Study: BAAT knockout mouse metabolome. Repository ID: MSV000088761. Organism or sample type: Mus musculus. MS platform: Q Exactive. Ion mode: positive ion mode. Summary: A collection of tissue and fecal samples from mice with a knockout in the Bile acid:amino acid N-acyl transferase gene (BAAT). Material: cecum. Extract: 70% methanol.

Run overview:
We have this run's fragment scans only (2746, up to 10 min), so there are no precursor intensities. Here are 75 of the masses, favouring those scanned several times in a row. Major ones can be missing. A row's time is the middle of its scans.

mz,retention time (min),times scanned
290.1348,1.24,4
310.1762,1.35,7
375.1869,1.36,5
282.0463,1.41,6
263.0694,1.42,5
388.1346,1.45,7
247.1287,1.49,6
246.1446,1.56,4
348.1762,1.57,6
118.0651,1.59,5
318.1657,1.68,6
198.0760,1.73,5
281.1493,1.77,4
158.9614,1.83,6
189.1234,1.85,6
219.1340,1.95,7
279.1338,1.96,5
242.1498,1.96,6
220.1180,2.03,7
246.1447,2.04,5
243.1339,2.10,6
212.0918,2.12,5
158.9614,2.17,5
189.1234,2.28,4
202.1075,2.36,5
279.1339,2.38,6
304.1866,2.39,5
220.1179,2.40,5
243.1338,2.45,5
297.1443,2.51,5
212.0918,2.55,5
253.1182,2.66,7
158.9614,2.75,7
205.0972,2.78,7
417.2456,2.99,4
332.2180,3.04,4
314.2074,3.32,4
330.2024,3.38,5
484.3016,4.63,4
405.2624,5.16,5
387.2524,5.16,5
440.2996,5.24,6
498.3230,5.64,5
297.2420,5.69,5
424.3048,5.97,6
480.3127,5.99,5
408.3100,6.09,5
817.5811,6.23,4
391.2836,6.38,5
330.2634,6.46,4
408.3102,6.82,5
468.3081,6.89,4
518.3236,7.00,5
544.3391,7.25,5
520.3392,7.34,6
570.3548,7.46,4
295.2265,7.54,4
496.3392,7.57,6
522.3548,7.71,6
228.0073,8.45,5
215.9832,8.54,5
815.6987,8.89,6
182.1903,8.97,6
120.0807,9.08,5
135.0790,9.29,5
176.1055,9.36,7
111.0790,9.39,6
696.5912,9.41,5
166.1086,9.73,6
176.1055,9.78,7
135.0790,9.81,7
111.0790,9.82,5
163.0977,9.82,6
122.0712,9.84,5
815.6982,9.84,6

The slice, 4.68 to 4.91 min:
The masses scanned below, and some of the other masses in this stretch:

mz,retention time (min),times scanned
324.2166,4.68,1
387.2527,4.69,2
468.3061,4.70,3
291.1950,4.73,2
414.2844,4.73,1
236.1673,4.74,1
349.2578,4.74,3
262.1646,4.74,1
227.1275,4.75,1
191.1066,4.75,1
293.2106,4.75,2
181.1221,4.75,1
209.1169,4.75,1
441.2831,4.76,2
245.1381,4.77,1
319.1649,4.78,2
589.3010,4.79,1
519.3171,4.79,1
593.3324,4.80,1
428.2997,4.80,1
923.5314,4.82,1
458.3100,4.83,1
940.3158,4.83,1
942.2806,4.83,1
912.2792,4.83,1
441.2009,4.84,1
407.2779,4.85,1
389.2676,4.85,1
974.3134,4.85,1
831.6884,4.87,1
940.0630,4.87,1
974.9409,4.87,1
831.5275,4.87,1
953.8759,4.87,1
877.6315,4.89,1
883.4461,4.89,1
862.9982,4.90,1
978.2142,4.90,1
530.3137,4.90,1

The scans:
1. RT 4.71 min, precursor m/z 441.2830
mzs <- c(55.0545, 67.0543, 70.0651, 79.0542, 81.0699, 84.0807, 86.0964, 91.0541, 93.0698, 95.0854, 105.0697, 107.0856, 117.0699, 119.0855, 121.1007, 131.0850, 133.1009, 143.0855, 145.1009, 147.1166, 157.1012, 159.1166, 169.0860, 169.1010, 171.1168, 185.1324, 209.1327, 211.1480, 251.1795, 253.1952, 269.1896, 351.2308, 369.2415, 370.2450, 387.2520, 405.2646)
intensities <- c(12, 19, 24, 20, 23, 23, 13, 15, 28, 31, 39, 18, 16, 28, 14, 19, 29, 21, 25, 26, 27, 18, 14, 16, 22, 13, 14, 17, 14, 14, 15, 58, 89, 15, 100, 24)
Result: Neutral losses: 3 H2O to 387.2520. Fragments with one fitting formula: 171.1168 C13H15+, 169.1010 C13H13+, 169.0860 C9H13O3+, 159.1166 C12H15+, 157.1012 C12H13+, 147.1166 C11H15+, 145.1009 C11H13+, 143.0855 C11H11+, 133.1009 C10H13+, 131.0850 C10H11+, 121.1007 C9H13+, 119.0855 C9H11+, 117.0699 C9H9+, 107.0856 C8H11+, 105.0697 C8H9+, 95.0854 C7H11+, 93.0698 C7H9+, 91.0541 C7H7+, 86.0964 C5H12N+, 84.0807 C5H10N+, 81.0699 C6H9+, 79.0542 C6H7+, 70.0651 C4H8N+, 67.0543 C5H7+, 55.0545 C4H7+. Possible markers: 91.0541 (benzyl or tropylium), 84.0807 (lysine or pipecolate immonium), 70.0651 (proline immonium).

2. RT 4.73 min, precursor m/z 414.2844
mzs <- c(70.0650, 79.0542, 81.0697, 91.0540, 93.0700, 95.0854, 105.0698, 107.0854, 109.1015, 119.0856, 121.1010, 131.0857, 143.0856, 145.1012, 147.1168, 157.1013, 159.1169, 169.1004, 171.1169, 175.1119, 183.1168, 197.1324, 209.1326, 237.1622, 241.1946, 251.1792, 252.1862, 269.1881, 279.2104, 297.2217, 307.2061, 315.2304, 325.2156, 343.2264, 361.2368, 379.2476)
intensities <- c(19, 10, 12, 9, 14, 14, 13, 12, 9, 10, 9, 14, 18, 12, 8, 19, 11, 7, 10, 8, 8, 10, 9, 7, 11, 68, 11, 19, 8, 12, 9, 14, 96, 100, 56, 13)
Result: Likely formula C22H36O6 ([M+NH4]+, ion C22H40NO6+). (p = 0.95). Class: Steroids and steroid derivatives.
Assigned peaks: 79.0542 = C6H7+; 81.0697 = C6H9+; 91.0540 = C7H7+; 93.0700 = C7H9+; 95.0854 = C7H11+; 105.0698 = C8H9+; 107.0854 = C8H11+; 109.1015 = C8H13+; 119.0856 = C9H11+; 121.1010 = C9H13+; 131.0857 = C10H11+; 143.0856 = C11H11+; 145.1012 = C11H13+; 147.1168 = C11H15+; 157.1013 = C12H13+; 159.1169 = C12H15+; 169.1004 = C13H13+; 171.1169 = C13H15+; 175.1119 = C12H15O+; 183.1168 = C14H15+; 197.1324 = C15H17+; 209.1326 = C16H17+; 251.1792 = C19H23+; 252.1862 = C19H24+•; 279.2104 = C21H27+; 297.2217 = C21H29O+; 315.2304 = C21H31O2+; 325.2156 = C22H29O2+; 343.2264 = C22H31O3+; 361.2368 = C22H33O4+ loss of 2 H2O + NH3; 379.2476 = C22H35O5+ loss of H2O + NH3

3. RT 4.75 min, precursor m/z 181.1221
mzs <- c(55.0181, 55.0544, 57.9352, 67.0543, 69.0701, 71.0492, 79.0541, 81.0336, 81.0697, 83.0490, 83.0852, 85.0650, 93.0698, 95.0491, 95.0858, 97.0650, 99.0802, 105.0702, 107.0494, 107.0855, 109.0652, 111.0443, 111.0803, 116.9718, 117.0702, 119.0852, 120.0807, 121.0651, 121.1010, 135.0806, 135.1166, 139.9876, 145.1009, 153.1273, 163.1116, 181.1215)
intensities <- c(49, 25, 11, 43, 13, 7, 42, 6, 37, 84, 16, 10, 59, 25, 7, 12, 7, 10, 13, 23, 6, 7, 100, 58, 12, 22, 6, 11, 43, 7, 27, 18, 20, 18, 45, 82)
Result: The ion is C11H17O2+. (p = 1.00).
Assigned peaks: 55.0181 = C3H3O+; 55.0544 = C4H7+; 67.0543 = C5H7+; 69.0701 = C5H9+; 71.0492 = C4H7O+; 79.0541 = C6H7+; 81.0336 = C5H5O+; 81.0697 = C6H9+; 83.0490 = C5H7O+ loss of C6H10O; 83.0852 = C6H11+ loss of C5H6O2; 85.0650 = C5H9O+ loss of C6H8O; 93.0698 = C7H9+ loss of C4H8O2; 95.0491 = C6H7O+ loss of C5H10O; 95.0858 = C7H11+ loss of C4H6O2; 97.0650 = C6H9O+ loss of C5H8O; 99.0802 = C6H11O+ loss of C5H6O; 105.0702 = C8H9+ loss of C3H8O2; 107.0494 = C7H7O+ loss of C4H10O; 107.0855 = C8H11+ loss of C3H6O2; 109.0652 = C7H9O+ loss of C4H8O; 111.0443 = C6H7O2+ loss of C5H10; 111.0803 = C7H11O+ loss of C4H6O; 117.0702 = C9H9+; 119.0852 = C9H11+ loss of C2H6O2; 121.0651 = C8H9O+ loss of C3H8O; 121.1010 = C9H13+ loss of C2H4O2; 135.0806 = C9H11O+ loss of C2H6O; 135.1166 = C10H15+ loss of CH2O2; 145.1009 = C11H13+ loss of 2 H2O; 153.1273 = C10H17O+ loss of CO; 163.1116 = C11H15O+ loss of H2O; 181.1215 = C11H17O2+ precursor

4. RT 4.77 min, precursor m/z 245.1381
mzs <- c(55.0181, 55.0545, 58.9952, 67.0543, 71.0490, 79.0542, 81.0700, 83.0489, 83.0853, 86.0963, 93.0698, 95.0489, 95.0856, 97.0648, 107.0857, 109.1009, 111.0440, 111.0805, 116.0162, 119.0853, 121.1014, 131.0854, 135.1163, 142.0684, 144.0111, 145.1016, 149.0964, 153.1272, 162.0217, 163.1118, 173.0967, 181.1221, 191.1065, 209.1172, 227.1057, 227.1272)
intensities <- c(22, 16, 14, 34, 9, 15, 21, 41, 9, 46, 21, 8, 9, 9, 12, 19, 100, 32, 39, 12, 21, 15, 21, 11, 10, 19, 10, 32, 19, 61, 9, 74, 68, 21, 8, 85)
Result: Neutral losses: H2O to 227.1272, 2 H2O to 209.1172, 3 H2O to 191.1065, CH2O2 + H2O to 181.1221. Fragments with one fitting formula: 153.1272 C10H17O+, 145.1016 C11H13+, 135.1163 C10H15+, 121.1014 C9H13+, 111.0805 C7H11O+, 111.0440 C6H7O2+, 109.1009 C8H13+, 107.0857 C8H11+, 97.0648 C6H9O+, 95.0856 C7H11+, 95.0489 C6H7O+, 93.0698 C7H9+, 86.0963 C5H12N+, 83.0853 C6H11+, 83.0489 C5H7O+, 81.0700 C6H9+, 79.0542 C6H7+, 71.0490 C4H7O+, 67.0543 C5H7+, 55.0545 C4H7+, 55.0181 C3H3O+. Possible markers: 86.0963 (leucine or isoleucine immonium).

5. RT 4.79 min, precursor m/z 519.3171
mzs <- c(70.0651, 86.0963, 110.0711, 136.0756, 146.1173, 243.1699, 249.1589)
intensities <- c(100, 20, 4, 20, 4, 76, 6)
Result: The ion is C27H43N4O6+. (p = 0.97).
Assigned peaks: 70.0651 = C4H8N+; 86.0963 = C5H12N+; 110.0711 = C5H8N3+; 136.0756 = C8H10NO+; 243.1699 = C12H23N2O3+; 249.1589 = C14H21N2O2+

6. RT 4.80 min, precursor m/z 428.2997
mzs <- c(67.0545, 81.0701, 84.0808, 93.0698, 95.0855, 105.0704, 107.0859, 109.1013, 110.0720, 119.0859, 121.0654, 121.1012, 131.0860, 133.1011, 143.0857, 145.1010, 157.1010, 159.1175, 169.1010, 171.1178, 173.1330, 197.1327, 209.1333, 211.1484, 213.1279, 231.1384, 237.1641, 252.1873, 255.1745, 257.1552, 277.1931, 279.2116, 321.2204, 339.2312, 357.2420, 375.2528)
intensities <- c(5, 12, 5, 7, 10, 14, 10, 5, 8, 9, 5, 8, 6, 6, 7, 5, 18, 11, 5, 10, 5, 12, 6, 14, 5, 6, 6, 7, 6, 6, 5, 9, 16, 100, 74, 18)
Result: Likely formula C23H38O6 ([M+NH4]+, ion C23H42NO6+). (p = 0.96). Class: Steroids and steroid derivatives.
Assigned peaks: 67.0545 = C5H7+; 81.0701 = C6H9+; 93.0698 = C7H9+; 95.0855 = C7H11+; 105.0704 = C8H9+; 107.0859 = C8H11+; 109.1013 = C8H13+; 119.0859 = C9H11+; 121.0654 = C8H9O+; 121.1012 = C9H13+; 131.0860 = C10H11+; 133.1011 = C10H13+; 143.0857 = C11H11+; 145.1010 = C11H13+; 157.1010 = C12H13+; 159.1175 = C12H15+; 169.1010 = C13H13+; 173.1330 = C13H17+; 197.1327 = C15H17+; 211.1484 = C16H19+; 213.1279 = C15H17O+; 231.1384 = C15H19O2+; 279.2116 = C21H27+; 339.2312 = C23H31O2+; 357.2420 = C23H33O3+; 375.2528 = C23H35O4+ loss of 2 H2O + NH3

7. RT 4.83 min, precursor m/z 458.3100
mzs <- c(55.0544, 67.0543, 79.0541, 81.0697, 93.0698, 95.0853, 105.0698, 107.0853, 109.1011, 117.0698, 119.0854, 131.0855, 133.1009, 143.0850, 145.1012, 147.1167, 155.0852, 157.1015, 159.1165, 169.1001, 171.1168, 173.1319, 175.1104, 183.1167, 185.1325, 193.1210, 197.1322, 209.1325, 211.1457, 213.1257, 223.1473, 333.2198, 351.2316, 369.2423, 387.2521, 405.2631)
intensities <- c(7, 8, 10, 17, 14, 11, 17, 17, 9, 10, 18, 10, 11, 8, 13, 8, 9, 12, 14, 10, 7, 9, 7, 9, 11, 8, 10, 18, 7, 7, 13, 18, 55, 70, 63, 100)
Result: Tentative composition C24H44NO7+. (p = 0.72).
Assigned peaks: 55.0544 = C4H7+; 67.0543 = C5H7+; 79.0541 = C6H7+; 81.0697 = C6H9+; 93.0698 = C7H9+; 95.0853 = C7H11+; 105.0698 = C8H9+; 107.0853 = C8H11+; 109.1011 = C8H13+; 117.0698 = C9H9+; 119.0854 = C9H11+; 131.0855 = C10H11+; 133.1009 = C10H13+; 143.0850 = C11H11+; 145.1012 = C11H13+; 147.1167 = C11H15+; 155.0852 = C12H11+; 157.1015 = C12H13+; 159.1165 = C12H15+; 169.1001 = C13H13+; 171.1168 = C13H15+; 173.1319 = C13H17+; 183.1167 = C14H15+; 185.1325 = C14H17+; 197.1322 = C15H17+; 209.1325 = C16H17+; 223.1473 = C17H19+; 369.2423 = C24H33O3+; 387.2521 = C24H35O4+; 405.2631 = C24H37O5+ loss of 2 H2O + NH3

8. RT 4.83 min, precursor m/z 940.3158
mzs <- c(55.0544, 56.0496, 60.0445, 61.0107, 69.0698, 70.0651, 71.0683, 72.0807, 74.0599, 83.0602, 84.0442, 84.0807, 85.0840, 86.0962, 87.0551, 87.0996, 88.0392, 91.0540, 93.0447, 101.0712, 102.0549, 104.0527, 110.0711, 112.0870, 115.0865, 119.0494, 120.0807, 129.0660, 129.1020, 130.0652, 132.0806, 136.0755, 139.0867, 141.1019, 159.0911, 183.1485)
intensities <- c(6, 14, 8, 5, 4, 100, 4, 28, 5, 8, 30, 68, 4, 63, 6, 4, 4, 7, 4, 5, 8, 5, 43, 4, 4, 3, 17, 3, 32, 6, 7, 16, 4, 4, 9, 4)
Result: Fragments with one fitting formula: 159.0911 C10H11N2+, 136.0755 C8H10NO+, 132.0806 C9H10N+, 130.0652 C9H8N+, 129.1020 C6H13N2O+, 120.0807 C8H10N+, 110.0711 C5H8N3+, 102.0549 C4H8NO2+, 91.0540 C7H7+, 87.0551 C3H7N2O+, 86.0962 C5H12N+, 84.0807 C5H10N+, 84.0442 C4H6NO+, 83.0602 C4H7N2+, 72.0807 C4H10N+, 70.0651 C4H8N+, 60.0445 C2H6NO+, 56.0496 C3H6N+, 55.0544 C4H7+. Possible markers: 136.0755 (tyrosine immonium), 120.0807 (phenylalanine immonium), 110.0711 (histidine immonium).

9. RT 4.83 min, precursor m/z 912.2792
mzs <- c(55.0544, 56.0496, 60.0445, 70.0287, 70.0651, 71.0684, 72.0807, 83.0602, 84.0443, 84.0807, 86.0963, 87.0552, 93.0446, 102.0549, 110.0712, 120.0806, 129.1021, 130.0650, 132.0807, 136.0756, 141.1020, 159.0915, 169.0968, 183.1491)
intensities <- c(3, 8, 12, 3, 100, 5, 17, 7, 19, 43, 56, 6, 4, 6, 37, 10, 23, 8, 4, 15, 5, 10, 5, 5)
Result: Fragments with one fitting formula: 159.0915 C10H11N2+, 136.0756 C8H10NO+, 130.0650 C9H8N+, 129.1021 C6H13N2O+, 120.0806 C8H10N+, 110.0712 C5H8N3+, 102.0549 C4H8NO2+, 87.0552 C3H7N2O+, 86.0963 C5H12N+, 84.0807 C5H10N+, 84.0443 C4H6NO+, 83.0602 C4H7N2+, 72.0807 C4H10N+, 70.0651 C4H8N+, 60.0445 C2H6NO+, 56.0496 C3H6N+. Possible markers: 136.0756 (tyrosine immonium), 110.0712 (histidine immonium), 86.0963 (leucine or isoleucine immonium).

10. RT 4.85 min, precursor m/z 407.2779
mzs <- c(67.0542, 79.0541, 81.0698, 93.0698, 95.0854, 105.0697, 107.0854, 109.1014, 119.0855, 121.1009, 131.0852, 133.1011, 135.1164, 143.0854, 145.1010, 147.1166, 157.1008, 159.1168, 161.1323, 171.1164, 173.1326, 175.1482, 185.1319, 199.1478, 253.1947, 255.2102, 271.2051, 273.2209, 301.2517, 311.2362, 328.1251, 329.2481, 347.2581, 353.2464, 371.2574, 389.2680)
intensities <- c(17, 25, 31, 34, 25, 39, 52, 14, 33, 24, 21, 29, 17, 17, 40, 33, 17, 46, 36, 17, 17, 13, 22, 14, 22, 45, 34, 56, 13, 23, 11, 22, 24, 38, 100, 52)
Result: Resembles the [M+H-H2O]+ spectrum of cholic acid (CC(CCC(=O)O)C1CCC2C3C(O)CC4CC(O)CCC4(C)C3CC(O)C12C, m/z 391.2843); the precursor differs by +O. That gives C24H39O5+. Treat the relationship as a lead only.
Assigned peaks: 67.0542 = C5H7+; 79.0541 = C6H7+; 81.0698 = C6H9+; 93.0698 = C7H9+; 95.0854 = C7H11+; 105.0697 = C8H9+; 107.0854 = C8H11+; 109.1014 = C8H13+; 119.0855 = C9H11+; 121.1009 = C9H13+; 131.0852 = C10H11+; 133.1011 = C10H13+; 135.1164 = C10H15+; 143.0854 = C11H11+; 145.1010 = C11H13+; 147.1166 = C11H15+; 157.1008 = C12H13+; 159.1168 = C12H15+; 161.1323 = C12H17+; 171.1164 = C13H15+; 173.1326 = C13H17+; 175.1482 = C13H19+; 185.1319 = C14H17+; 199.1478 = C15H19+; 353.2464 = C24H33O2+ loss of 3 H2O; 371.2574 = C24H35O3+ loss of 2 H2O; 389.2680 = C24H37O4+ loss of H2O

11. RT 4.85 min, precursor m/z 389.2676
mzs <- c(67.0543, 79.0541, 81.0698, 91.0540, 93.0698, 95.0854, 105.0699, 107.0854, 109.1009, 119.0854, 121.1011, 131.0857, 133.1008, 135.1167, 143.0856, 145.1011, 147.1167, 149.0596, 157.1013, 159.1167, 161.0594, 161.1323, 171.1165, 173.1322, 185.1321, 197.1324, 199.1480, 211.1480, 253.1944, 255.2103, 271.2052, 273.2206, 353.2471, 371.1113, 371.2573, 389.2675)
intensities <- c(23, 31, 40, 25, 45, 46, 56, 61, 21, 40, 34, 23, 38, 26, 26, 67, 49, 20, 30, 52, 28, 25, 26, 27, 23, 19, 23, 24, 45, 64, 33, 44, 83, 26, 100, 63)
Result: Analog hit: Bufalin | CC12CCC(O)CC1CCC1C2CCC2(C)C(c3ccc(=O)oc3)CCC12O | [M+H]+ | delta +2.0157 | +H2. Likely C24H36O4, observed as [M+H]+. The formula is firmer than the structure.
Assigned peaks: 67.0543 = C5H7+; 79.0541 = C6H7+; 81.0698 = C6H9+; 91.0540 = C7H7+; 93.0698 = C7H9+; 95.0854 = C7H11+; 105.0699 = C8H9+; 107.0854 = C8H11+; 109.1009 = C8H13+; 119.0854 = C9H11+; 121.1011 = C9H13+; 131.0857 = C10H11+; 133.1008 = C10H13+; 135.1167 = C10H15+; 143.0856 = C11H11+; 145.1011 = C11H13+; 147.1167 = C11H15+; 157.1013 = C12H13+; 159.1167 = C12H15+; 161.1323 = C12H17+; 171.1165 = C13H15+; 173.1322 = C13H17+; 185.1321 = C14H17+; 197.1324 = C15H17+; 199.1480 = C15H19+; 255.2103 = C19H27+; 353.2471 = C24H33O2+ loss of 2 H2O; 371.2573 = C24H35O3+ loss of H2O; 389.2675 = C24H37O4+ precursor

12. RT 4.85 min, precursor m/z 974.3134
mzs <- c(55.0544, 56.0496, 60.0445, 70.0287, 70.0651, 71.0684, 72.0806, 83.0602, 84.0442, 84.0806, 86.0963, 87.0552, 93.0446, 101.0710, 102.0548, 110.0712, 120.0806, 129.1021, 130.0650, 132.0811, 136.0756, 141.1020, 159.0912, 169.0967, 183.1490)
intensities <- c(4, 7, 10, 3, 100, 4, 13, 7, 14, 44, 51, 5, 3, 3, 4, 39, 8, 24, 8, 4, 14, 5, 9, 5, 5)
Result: Fragments with one fitting formula: 159.0912 C10H11N2+, 136.0756 C8H10NO+, 130.0650 C9H8N+, 129.1021 C6H13N2O+, 120.0806 C8H10N+, 110.0712 C5H8N3+, 86.0963 C5H12N+, 84.0806 C5H10N+, 84.0442 C4H6NO+, 83.0602 C4H7N2+, 72.0806 C4H10N+, 70.0651 C4H8N+, 60.0445 C2H6NO+, 56.0496 C3H6N+. Possible markers: 110.0712 (histidine immonium), 86.0963 (leucine or isoleucine immonium), 84.0806 (lysine or pipecolate immonium).

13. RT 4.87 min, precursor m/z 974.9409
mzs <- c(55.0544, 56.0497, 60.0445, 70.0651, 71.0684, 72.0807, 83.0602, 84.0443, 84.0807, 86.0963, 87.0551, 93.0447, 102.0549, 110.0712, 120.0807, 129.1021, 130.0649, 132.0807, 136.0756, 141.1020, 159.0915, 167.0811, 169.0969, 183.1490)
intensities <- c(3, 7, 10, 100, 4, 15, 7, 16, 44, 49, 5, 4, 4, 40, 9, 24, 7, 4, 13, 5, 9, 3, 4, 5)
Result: Fragments with one fitting formula: 159.0915 C10H11N2+, 141.1020 C7H13N2O+, 136.0756 C8H10NO+, 130.0649 C9H8N+, 129.1021 C6H13N2O+, 120.0807 C8H10N+, 110.0712 C5H8N3+, 86.0963 C5H12N+, 84.0807 C5H10N+, 84.0443 C4H6NO+, 83.0602 C4H7N2+, 72.0807 C4H10N+, 70.0651 C4H8N+, 60.0445 C2H6NO+, 56.0497 C3H6N+. Possible markers: 110.0712 (histidine immonium), 86.0963 (leucine or isoleucine immonium), 84.0807 (lysine or pipecolate immonium).

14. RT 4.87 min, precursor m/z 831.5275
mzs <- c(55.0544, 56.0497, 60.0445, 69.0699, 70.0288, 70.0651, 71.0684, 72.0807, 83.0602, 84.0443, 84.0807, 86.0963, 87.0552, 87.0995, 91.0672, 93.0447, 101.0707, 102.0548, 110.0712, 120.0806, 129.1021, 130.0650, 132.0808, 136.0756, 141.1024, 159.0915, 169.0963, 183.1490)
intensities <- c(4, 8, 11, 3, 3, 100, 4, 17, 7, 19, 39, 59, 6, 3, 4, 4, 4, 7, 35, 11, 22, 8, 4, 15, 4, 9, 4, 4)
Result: Fragments with one fitting formula: 159.0915 C10H11N2+, 136.0756 C8H10NO+, 130.0650 C9H8N+, 129.1021 C6H13N2O+, 120.0806 C8H10N+, 110.0712 C5H8N3+, 102.0548 C4H8NO2+, 87.0552 C3H7N2O+, 86.0963 C5H12N+, 84.0807 C5H10N+, 84.0443 C4H6NO+, 83.0602 C4H7N2+, 72.0807 C4H10N+, 70.0651 C4H8N+, 60.0445 C2H6NO+, 56.0497 C3H6N+. Possible markers: 110.0712 (histidine immonium), 86.0963 (leucine or isoleucine immonium), 84.0807 (lysine or pipecolate immonium).

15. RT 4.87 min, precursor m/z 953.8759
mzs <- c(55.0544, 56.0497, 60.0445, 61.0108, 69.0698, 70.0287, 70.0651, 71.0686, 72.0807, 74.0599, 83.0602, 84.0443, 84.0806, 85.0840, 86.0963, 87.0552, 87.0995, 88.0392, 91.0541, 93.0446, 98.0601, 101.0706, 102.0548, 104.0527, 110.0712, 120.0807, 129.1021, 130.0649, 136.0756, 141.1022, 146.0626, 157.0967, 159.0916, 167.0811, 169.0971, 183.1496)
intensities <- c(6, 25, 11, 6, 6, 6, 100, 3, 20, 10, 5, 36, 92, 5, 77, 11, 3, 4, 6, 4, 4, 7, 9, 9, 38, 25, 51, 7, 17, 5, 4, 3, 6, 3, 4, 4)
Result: Fragments with one fitting formula: 159.0916 C10H11N2+, 141.1022 C7H13N2O+, 136.0756 C8H10NO+, 130.0649 C9H8N+, 129.1021 C6H13N2O+, 120.0807 C8H10N+, 110.0712 C5H8N3+, 102.0548 C4H8NO2+, 101.0706 C4H9N2O+, 91.0541 C7H7+, 87.0552 C3H7N2O+, 86.0963 C5H12N+, 84.0806 C5H10N+, 84.0443 C4H6NO+, 74.0599 C3H8NO+, 72.0807 C4H10N+, 70.0651 C4H8N+, 70.0287 C3H4NO+, 69.0698 C5H9+, 60.0445 C2H6NO+, 56.0497 C3H6N+, 55.0544 C4H7+. Possible markers: 136.0756 (tyrosine immonium), 120.0807 (phenylalanine immonium), 110.0712 (histidine immonium).

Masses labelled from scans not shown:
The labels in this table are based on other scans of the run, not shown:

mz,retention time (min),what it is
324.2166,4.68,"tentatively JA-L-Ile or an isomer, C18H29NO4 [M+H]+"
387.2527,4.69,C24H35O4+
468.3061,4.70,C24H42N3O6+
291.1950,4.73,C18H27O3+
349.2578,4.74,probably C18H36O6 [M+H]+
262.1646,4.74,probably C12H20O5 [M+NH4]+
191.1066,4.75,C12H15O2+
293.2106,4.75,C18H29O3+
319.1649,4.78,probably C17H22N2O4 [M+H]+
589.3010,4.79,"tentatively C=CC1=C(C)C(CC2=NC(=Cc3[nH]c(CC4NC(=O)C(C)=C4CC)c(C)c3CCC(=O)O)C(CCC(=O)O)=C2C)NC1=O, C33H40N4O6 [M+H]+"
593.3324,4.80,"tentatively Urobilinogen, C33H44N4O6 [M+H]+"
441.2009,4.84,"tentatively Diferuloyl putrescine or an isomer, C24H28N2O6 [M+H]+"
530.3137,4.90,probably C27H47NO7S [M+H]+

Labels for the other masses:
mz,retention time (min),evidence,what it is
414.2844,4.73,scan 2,probably C22H36O6 [M+NH4]+
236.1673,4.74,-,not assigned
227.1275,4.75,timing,probably [M+H-H2O]+ of the molecule that gives 262.1646 (C12H20O5)
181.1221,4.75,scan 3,C11H17O2+
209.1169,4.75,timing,probably [M+H-2H2O]+ of the molecule that gives 262.1646 (C12H20O5)
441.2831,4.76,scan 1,not assigned
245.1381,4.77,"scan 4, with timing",probably [M+H]+ of the molecule that gives 262.1646 (C12H20O5)
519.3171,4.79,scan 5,C27H43N4O6+
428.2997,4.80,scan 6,probably C23H38O6 [M+NH4]+
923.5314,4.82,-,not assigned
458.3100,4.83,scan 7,tentatively C24H44NO7+
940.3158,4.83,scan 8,not assigned
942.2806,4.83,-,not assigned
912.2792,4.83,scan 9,not assigned
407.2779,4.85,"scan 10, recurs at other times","C24H39O5+ (perhaps background, or a peak's tail)"
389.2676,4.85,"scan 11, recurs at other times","probably C24H36O4 [M+H]+ (perhaps background, or a peak's tail)"
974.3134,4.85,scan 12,not assigned
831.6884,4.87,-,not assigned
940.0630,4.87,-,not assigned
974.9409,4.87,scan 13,not assigned
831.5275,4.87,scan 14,not assigned
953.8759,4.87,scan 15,not assigned
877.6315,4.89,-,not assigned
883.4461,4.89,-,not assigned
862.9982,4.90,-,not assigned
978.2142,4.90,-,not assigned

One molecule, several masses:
- At 4.74 min, 4 masses probably come from one molecule, C12H20O5: 262.1646 [M+NH4]+, 245.1381 [M+H]+, 227.1275 [M+H-H2O]+ and 209.1169 [M+H-2H2O]+.